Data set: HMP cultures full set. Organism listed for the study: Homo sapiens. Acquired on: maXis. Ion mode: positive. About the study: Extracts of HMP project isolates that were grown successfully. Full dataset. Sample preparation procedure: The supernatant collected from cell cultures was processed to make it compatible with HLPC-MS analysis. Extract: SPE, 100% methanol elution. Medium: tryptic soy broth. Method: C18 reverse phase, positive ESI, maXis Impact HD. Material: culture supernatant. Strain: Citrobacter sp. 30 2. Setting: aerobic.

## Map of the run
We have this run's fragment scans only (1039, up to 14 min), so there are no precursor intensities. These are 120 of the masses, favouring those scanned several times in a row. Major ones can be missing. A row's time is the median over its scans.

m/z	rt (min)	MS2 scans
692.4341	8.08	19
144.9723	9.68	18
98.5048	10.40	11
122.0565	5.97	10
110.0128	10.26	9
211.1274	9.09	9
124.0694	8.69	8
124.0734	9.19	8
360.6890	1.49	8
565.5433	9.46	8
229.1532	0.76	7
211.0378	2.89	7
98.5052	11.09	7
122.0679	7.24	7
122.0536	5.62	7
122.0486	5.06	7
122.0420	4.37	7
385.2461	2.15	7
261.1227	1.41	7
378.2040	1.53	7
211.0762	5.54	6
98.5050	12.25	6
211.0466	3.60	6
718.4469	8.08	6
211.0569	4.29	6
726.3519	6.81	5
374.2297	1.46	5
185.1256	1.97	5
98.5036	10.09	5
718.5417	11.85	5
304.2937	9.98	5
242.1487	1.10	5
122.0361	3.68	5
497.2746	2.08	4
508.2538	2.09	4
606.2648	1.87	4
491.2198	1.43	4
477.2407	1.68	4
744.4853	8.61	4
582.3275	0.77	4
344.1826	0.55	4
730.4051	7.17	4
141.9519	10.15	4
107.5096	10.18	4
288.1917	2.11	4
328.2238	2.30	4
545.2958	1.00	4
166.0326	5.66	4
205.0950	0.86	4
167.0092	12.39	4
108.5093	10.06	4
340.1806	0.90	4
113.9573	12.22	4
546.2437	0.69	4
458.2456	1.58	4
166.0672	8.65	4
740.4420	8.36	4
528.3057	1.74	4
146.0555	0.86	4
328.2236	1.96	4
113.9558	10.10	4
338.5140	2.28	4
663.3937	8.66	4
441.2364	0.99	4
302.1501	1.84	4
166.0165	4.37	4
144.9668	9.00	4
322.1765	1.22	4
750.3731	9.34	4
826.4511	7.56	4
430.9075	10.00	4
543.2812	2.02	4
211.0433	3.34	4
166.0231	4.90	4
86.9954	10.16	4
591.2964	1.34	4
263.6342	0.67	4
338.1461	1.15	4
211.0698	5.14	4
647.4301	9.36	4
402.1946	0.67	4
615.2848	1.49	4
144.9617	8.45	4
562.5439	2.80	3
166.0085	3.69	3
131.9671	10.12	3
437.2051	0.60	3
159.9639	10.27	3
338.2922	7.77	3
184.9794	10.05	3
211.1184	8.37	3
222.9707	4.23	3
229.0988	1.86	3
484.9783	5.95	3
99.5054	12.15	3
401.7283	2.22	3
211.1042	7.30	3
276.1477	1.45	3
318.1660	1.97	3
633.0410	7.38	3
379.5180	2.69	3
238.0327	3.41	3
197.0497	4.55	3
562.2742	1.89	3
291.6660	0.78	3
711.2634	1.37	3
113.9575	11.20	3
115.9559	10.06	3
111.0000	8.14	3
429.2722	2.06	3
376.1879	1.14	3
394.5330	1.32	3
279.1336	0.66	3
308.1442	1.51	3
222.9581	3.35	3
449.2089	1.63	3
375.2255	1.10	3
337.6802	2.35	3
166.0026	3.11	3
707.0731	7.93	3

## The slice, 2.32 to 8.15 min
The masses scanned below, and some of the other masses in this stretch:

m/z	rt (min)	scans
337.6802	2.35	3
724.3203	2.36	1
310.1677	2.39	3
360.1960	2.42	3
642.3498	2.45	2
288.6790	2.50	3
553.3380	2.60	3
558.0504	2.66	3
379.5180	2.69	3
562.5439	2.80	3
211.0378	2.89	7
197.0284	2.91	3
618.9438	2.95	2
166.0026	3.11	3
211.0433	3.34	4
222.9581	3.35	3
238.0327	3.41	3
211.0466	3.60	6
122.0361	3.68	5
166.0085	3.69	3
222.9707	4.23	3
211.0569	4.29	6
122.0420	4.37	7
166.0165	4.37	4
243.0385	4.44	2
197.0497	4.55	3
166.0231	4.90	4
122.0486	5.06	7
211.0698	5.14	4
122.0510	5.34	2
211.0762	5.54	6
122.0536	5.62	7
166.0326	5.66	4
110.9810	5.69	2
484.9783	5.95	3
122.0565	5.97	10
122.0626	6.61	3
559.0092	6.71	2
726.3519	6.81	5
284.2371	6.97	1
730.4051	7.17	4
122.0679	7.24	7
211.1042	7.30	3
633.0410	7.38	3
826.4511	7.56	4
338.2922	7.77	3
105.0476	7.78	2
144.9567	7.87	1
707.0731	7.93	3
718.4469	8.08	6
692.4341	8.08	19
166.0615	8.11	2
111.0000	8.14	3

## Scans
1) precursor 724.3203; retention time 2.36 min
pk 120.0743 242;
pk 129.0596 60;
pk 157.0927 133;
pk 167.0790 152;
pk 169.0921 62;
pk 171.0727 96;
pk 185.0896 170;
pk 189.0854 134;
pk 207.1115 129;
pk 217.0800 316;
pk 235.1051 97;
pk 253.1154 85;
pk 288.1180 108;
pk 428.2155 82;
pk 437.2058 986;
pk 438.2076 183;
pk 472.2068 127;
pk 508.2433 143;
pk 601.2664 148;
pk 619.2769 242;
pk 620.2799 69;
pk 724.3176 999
C31H46N7O13+; most likely C31H45N7O13 as [M+H]+. No structure assigned. Estimated probability 0.88. Class: Polypeptides.
Peak formulas, by exact mass: m/z 724.3176 C31H46N7O13+ (precursor); m/z 619.2769 C26H43N4O13+; m/z 601.2664 C26H41N4O12+; m/z 207.1115 C11H15N2O2+; m/z 189.0854 C7H13N2O4+; m/z 185.0896 C6H11N5O2+•
Possible structures for C31H45N7O13 [M+H]+ (probability): CC(NC(=O)C(CCC(=O)O)NC(=O)C(N)CO)C(=O)N1CCCC1C(=O)NC(CO)C(=O)NC(Cc1ccccc1)C(=O)NC(CO)C(=O)O (in silico): 0.16; CC(NC(=O)C(CO)NC(=O)C(N)CCC(=O)O)C(=O)N1CCCC1C(=O)NC(CO)C(=O)NC(Cc1ccccc1)C(=O)NC(CO)C(=O)O (in silico): 0.04; not listed: 0.80

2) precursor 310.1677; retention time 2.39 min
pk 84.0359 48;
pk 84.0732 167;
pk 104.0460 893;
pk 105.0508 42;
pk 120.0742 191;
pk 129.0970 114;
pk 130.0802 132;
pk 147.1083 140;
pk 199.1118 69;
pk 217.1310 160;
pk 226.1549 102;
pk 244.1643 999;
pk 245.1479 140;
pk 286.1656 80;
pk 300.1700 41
Ranked ion formulas (unconfirmed): C13H28NO5S+, score 0.11. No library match.

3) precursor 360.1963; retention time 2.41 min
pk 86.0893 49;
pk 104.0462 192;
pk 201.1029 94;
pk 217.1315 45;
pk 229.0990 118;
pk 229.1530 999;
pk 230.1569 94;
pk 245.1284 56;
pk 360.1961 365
C16H30N3O4S+; most likely C16H29N3O4S as [M+H]+. No structure assigned. Estimated probability 0.90.
Peak formulas, by exact mass: m/z 360.1961 C16H30N3O4S+ (precursor); m/z 245.1284 C14H17N2O2+; m/z 229.1530 C11H21N2O3+; m/z 229.0990 C10H17N2O2S+; m/z 217.1315 C13H17N2O+
Possible structures for C16H29N3O4S [M+H]+ (probability): Met-Pro-Ile, CCC(C)C(NC(=O)C1CCCN1C(=O)C(N)CCSC)C(=O)O: 0.26; Met-Pro-Leu, CSCCC(N)C(=O)N1CCCC1C(=O)NC(CC(C)C)C(=O)O: 0.21; not listed: 0.53

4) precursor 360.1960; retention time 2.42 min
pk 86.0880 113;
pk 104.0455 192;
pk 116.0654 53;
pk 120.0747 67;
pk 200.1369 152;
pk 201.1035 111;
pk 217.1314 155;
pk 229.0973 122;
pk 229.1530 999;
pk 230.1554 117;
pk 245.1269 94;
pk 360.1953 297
C16H30N3O4S+; most likely C16H29N3O4S as [M+H]+. No structure assigned. Estimated probability 0.87.
Peak formulas, by exact mass: m/z 360.1953 C16H30N3O4S+ (precursor); m/z 245.1269 C14H17N2O2+; m/z 229.1530 C11H21N2O3+; m/z 217.1314 C13H17N2O+; m/z 201.1035 C9H17N2OS+
Possible structures for C16H29N3O4S [M+H]+ (probability): Met-Pro-Ile, CCC(C)C(NC(=O)C1CCCN1C(=O)C(N)CCSC)C(=O)O: 0.26; Met-Pro-Leu, CSCCC(N)C(=O)N1CCCC1C(=O)NC(CC(C)C)C(=O)O: 0.21; not listed: 0.53

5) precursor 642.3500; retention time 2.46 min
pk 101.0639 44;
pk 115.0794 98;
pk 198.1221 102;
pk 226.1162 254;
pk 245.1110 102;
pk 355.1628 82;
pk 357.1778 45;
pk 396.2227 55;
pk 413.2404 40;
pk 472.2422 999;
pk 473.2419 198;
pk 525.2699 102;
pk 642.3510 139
C28H48N7O10+; most likely C28H47N7O10 as [M+H]+. No structure assigned. This scan alone may not settle the call. Estimated probability 0.90.
Peak formulas, by exact mass: m/z 642.3510 C28H48N7O10+ (precursor); m/z 355.1628 C15H23N4O6+; m/z 198.1221 C9H16N3O2+

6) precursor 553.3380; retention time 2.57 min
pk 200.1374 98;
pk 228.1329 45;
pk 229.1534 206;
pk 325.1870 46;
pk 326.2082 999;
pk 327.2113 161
Tentatively CCC(C)C(NC(=O)C(N)CC(N)=O)C(=O)N1CCCC1C(=O)N1CCCC1C(=O)NC(CC(C)C)C(=O)O or a related isomer (C26H44N6O7, [M+H]+). Estimated probability 0.52. Class: Polypeptides.
Peak formulas, by exact mass: m/z 325.1870 C15H25N4O4+; m/z 229.1534 C11H21N2O3+; m/z 228.1329 C10H18N3O3+

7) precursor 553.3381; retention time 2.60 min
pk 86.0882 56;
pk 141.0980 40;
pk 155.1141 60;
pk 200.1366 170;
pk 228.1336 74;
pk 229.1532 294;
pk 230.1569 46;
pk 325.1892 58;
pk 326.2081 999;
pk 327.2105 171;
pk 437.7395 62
Tentatively CCC(C)C(NC(=O)C(N)CC(N)=O)C(=O)N1CCCC1C(=O)N1CCCC1C(=O)NC(CC(C)C)C(=O)O or a related isomer (C26H44N6O7, [M+H]+). Estimated probability 0.52. Class: Polypeptides. This scan alone may not settle the call.
Peak formulas, by exact mass: m/z 229.1532 C11H21N2O3+; m/z 228.1336 C10H18N3O3+
Possible structures for C26H44N6O7 [M+H]+ (probability): CCC(C)C(NC(=O)C(N)CC(N)=O)C(=O)N1CCCC1C(=O)N1CCCC1C(=O)NC(CC(C)C)C(=O)O: 0.28; CCC(C)C(NC(=O)C1CCCN1C(=O)C1CCCN1C(=O)C(NC(=O)C(N)CC(N)=O)C(C)CC)C(=O)O (in silico): 0.08; not listed: 0.64

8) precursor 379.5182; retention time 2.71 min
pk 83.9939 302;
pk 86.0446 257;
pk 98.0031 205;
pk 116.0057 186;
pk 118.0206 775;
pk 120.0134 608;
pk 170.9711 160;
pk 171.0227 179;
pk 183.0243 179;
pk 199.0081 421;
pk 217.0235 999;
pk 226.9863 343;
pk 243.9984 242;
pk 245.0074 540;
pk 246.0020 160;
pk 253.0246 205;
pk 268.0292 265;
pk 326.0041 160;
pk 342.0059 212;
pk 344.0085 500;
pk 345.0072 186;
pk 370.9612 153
Formula: undetermined. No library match.

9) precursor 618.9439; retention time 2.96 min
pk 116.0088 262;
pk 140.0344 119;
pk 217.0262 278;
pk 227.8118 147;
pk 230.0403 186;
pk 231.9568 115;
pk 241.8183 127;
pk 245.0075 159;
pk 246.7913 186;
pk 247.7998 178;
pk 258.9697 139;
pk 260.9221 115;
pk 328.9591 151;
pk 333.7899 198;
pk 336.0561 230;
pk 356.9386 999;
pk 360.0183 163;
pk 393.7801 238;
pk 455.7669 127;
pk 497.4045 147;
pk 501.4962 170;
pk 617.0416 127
Reads as inorganic or metal-containing ion. This scan alone may not settle the call. Estimated probability 0.77.

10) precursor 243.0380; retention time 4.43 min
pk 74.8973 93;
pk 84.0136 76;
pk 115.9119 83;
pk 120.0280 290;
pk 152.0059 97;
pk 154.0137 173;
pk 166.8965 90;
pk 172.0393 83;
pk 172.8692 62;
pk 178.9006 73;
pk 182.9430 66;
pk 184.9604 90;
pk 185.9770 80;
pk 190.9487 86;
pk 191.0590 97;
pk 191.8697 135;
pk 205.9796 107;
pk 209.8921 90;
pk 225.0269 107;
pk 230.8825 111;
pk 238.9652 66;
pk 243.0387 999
Losses from the precursor: H2O to 225.0269. Small ions: 154.0137 C6H4NO4+. Formula: undetermined. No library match.

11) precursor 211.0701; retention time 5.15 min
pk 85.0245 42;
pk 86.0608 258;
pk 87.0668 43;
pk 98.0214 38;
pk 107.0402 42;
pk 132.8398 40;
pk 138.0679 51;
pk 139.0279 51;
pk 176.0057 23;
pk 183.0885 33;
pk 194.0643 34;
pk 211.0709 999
Small ions: 86.0608 C4H8NO+. Ranked ion formulas (unconfirmed): C9H11N2O4+, score 0.29. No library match.

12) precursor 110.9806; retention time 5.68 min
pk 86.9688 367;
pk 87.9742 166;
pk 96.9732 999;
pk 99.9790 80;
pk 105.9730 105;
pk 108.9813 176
Reads as inorganic or metal-containing ion. Estimated probability 0.80.

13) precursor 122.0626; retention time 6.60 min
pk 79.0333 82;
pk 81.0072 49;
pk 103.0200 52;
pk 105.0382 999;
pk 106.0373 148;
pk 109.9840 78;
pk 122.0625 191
Tentative composition C4H12NOS+. This scan alone may not settle the call.

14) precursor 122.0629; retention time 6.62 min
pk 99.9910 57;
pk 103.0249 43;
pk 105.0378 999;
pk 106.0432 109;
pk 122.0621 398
Tentative composition C4H12NOS+. This scan alone may not settle the call. Estimated probability 0.74.
Peak formulas, by exact mass: m/z 122.0621 C4H12NOS+ (precursor); m/z 105.0378 C4H9OS+ loss of NH3

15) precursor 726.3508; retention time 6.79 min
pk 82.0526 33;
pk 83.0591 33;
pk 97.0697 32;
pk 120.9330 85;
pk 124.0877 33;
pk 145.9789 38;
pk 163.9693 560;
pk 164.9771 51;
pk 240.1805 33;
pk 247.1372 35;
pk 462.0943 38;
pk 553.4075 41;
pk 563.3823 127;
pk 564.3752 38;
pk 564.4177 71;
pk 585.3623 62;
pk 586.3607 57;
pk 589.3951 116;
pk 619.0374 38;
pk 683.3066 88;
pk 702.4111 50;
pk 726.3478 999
Formula: undetermined. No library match.

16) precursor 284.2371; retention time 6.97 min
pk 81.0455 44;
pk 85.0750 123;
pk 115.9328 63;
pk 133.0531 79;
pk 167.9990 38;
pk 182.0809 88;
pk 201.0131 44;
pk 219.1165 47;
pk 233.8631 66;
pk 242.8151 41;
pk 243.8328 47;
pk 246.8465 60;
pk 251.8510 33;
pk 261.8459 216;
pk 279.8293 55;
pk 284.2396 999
Small ions: 81.0455 C4H5N2+. Formula: undetermined. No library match.

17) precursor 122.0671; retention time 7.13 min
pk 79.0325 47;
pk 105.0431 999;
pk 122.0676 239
Tentative composition CH8N5O2+.

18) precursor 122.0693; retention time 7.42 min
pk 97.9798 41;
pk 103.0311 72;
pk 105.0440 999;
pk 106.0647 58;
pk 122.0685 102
Small ions: 105.0440 C6H5N2+. Formula: undetermined. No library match.

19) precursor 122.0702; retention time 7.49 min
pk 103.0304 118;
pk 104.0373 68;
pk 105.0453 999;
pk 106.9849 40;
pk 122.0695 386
C6H8N3+; most likely C6H7N3 as [M+H]+. No structure assigned. This scan alone may not settle the call. Estimated probability 0.77.
Peak formulas, by exact mass: m/z 122.0695 C6H8N3+ (precursor); m/z 105.0453 C6H5N2+ loss of NH3
Possible structures for C6H7N3 [M+H]+ (probability): pyridine-3-carboximidamide, N=C(N)c1cccnc1: 0.09; pyridine-2-carboximidamide, N=C(N)c1ccccn1: 0.04; not listed: 0.87

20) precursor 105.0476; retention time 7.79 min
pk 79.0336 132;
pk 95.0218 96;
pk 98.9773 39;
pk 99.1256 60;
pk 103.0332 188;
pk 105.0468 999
Tentative composition C3H9N2S+.

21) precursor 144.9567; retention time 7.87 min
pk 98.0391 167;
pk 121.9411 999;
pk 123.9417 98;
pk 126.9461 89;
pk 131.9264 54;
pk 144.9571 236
Reads as inorganic or metal-containing ion. This scan alone may not settle the call. Estimated probability 0.64.

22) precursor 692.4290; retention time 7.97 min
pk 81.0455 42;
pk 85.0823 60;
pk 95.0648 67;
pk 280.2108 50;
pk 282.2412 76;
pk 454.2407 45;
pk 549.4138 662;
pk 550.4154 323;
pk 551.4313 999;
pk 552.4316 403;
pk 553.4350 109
Ranked ion formulas (unconfirmed): C38H63NO8P+, score 0.20. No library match.

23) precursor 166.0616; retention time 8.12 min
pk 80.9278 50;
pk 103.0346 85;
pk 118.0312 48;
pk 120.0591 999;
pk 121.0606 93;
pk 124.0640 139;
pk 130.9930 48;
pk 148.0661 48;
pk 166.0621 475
Tentative composition C7H8N3O2+.

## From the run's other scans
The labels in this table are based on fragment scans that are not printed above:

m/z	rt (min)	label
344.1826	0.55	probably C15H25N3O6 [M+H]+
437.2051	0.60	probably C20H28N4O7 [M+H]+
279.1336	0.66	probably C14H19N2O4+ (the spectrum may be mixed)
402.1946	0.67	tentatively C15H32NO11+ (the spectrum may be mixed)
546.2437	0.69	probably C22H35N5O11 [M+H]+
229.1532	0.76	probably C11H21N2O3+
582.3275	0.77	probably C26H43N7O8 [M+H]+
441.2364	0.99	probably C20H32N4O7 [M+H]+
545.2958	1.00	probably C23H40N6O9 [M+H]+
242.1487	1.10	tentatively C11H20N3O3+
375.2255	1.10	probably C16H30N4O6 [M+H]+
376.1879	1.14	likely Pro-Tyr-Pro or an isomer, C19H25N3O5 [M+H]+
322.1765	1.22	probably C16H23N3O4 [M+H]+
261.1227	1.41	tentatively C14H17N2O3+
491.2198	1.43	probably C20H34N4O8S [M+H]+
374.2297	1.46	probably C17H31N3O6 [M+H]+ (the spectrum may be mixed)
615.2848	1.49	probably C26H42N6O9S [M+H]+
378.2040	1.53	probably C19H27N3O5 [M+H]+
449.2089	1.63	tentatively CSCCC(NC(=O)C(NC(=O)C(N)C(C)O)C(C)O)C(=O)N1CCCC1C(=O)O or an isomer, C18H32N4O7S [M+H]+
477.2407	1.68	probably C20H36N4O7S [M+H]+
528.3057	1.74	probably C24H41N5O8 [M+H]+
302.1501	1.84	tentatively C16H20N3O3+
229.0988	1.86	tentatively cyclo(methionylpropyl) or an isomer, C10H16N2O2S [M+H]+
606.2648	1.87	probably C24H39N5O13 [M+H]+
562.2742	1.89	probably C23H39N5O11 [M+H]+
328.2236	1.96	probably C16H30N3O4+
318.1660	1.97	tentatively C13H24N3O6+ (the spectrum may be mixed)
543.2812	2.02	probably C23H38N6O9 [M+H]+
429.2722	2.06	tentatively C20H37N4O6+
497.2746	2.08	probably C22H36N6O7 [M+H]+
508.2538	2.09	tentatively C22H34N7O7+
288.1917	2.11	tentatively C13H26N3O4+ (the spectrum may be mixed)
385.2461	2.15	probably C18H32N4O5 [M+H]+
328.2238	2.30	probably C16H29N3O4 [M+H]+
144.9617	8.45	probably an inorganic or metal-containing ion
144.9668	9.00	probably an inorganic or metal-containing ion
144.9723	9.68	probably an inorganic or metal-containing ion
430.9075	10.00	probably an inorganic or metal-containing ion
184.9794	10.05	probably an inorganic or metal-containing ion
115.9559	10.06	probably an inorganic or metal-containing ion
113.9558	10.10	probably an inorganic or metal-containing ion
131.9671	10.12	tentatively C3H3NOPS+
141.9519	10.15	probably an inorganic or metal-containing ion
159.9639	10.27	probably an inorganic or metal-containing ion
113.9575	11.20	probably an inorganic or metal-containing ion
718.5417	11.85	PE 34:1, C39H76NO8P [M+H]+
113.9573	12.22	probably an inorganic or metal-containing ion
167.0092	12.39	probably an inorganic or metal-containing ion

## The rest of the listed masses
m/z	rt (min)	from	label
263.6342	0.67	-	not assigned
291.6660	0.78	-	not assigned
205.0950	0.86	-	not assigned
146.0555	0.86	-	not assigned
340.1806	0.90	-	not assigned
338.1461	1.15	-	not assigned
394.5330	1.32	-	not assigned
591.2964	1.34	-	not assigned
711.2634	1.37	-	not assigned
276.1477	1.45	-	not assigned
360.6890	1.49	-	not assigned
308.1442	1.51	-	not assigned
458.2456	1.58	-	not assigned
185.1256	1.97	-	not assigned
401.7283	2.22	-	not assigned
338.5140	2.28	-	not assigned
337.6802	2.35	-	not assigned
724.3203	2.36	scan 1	probably C31H45N7O13 [M+H]+
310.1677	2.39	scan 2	not assigned
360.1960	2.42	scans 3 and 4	probably C16H29N3O4S [M+H]+
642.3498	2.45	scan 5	probably C28H47N7O10 [M+H]+
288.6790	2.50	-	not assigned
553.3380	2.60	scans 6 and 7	tentatively CCC(C)C(NC(=O)C(N)CC(N)=O)C(=O)N1CCCC1C(=O)N1CCCC1C(=O)NC(CC(C)C)C(=O)O or an isomer, C26H44N6O7 [M+H]+
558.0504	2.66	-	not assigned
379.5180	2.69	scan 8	not assigned
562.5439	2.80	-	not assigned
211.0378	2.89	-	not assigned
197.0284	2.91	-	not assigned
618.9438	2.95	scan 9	probably an inorganic or metal-containing ion
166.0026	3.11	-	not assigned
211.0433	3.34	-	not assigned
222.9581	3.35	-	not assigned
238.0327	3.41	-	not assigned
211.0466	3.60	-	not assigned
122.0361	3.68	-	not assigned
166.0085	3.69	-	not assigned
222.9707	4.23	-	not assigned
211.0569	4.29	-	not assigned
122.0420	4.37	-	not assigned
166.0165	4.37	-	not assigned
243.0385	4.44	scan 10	not assigned
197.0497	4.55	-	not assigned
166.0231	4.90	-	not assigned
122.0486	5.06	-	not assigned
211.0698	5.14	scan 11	not assigned
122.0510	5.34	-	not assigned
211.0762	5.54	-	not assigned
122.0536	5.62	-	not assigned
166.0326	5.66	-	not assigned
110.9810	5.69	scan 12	probably an inorganic or metal-containing ion
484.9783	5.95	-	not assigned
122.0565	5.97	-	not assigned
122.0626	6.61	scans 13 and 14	tentatively C4H12NOS+
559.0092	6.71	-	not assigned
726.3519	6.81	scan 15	not assigned
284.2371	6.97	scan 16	not assigned
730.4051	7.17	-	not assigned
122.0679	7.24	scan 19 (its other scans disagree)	probably C6H7N3 [M+H]+
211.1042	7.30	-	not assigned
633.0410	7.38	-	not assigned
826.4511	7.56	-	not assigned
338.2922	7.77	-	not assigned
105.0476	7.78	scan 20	tentatively C3H9N2S+
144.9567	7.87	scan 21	probably an inorganic or metal-containing ion
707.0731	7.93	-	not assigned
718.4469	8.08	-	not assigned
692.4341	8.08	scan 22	not assigned
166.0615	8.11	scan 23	tentatively C7H8N3O2+
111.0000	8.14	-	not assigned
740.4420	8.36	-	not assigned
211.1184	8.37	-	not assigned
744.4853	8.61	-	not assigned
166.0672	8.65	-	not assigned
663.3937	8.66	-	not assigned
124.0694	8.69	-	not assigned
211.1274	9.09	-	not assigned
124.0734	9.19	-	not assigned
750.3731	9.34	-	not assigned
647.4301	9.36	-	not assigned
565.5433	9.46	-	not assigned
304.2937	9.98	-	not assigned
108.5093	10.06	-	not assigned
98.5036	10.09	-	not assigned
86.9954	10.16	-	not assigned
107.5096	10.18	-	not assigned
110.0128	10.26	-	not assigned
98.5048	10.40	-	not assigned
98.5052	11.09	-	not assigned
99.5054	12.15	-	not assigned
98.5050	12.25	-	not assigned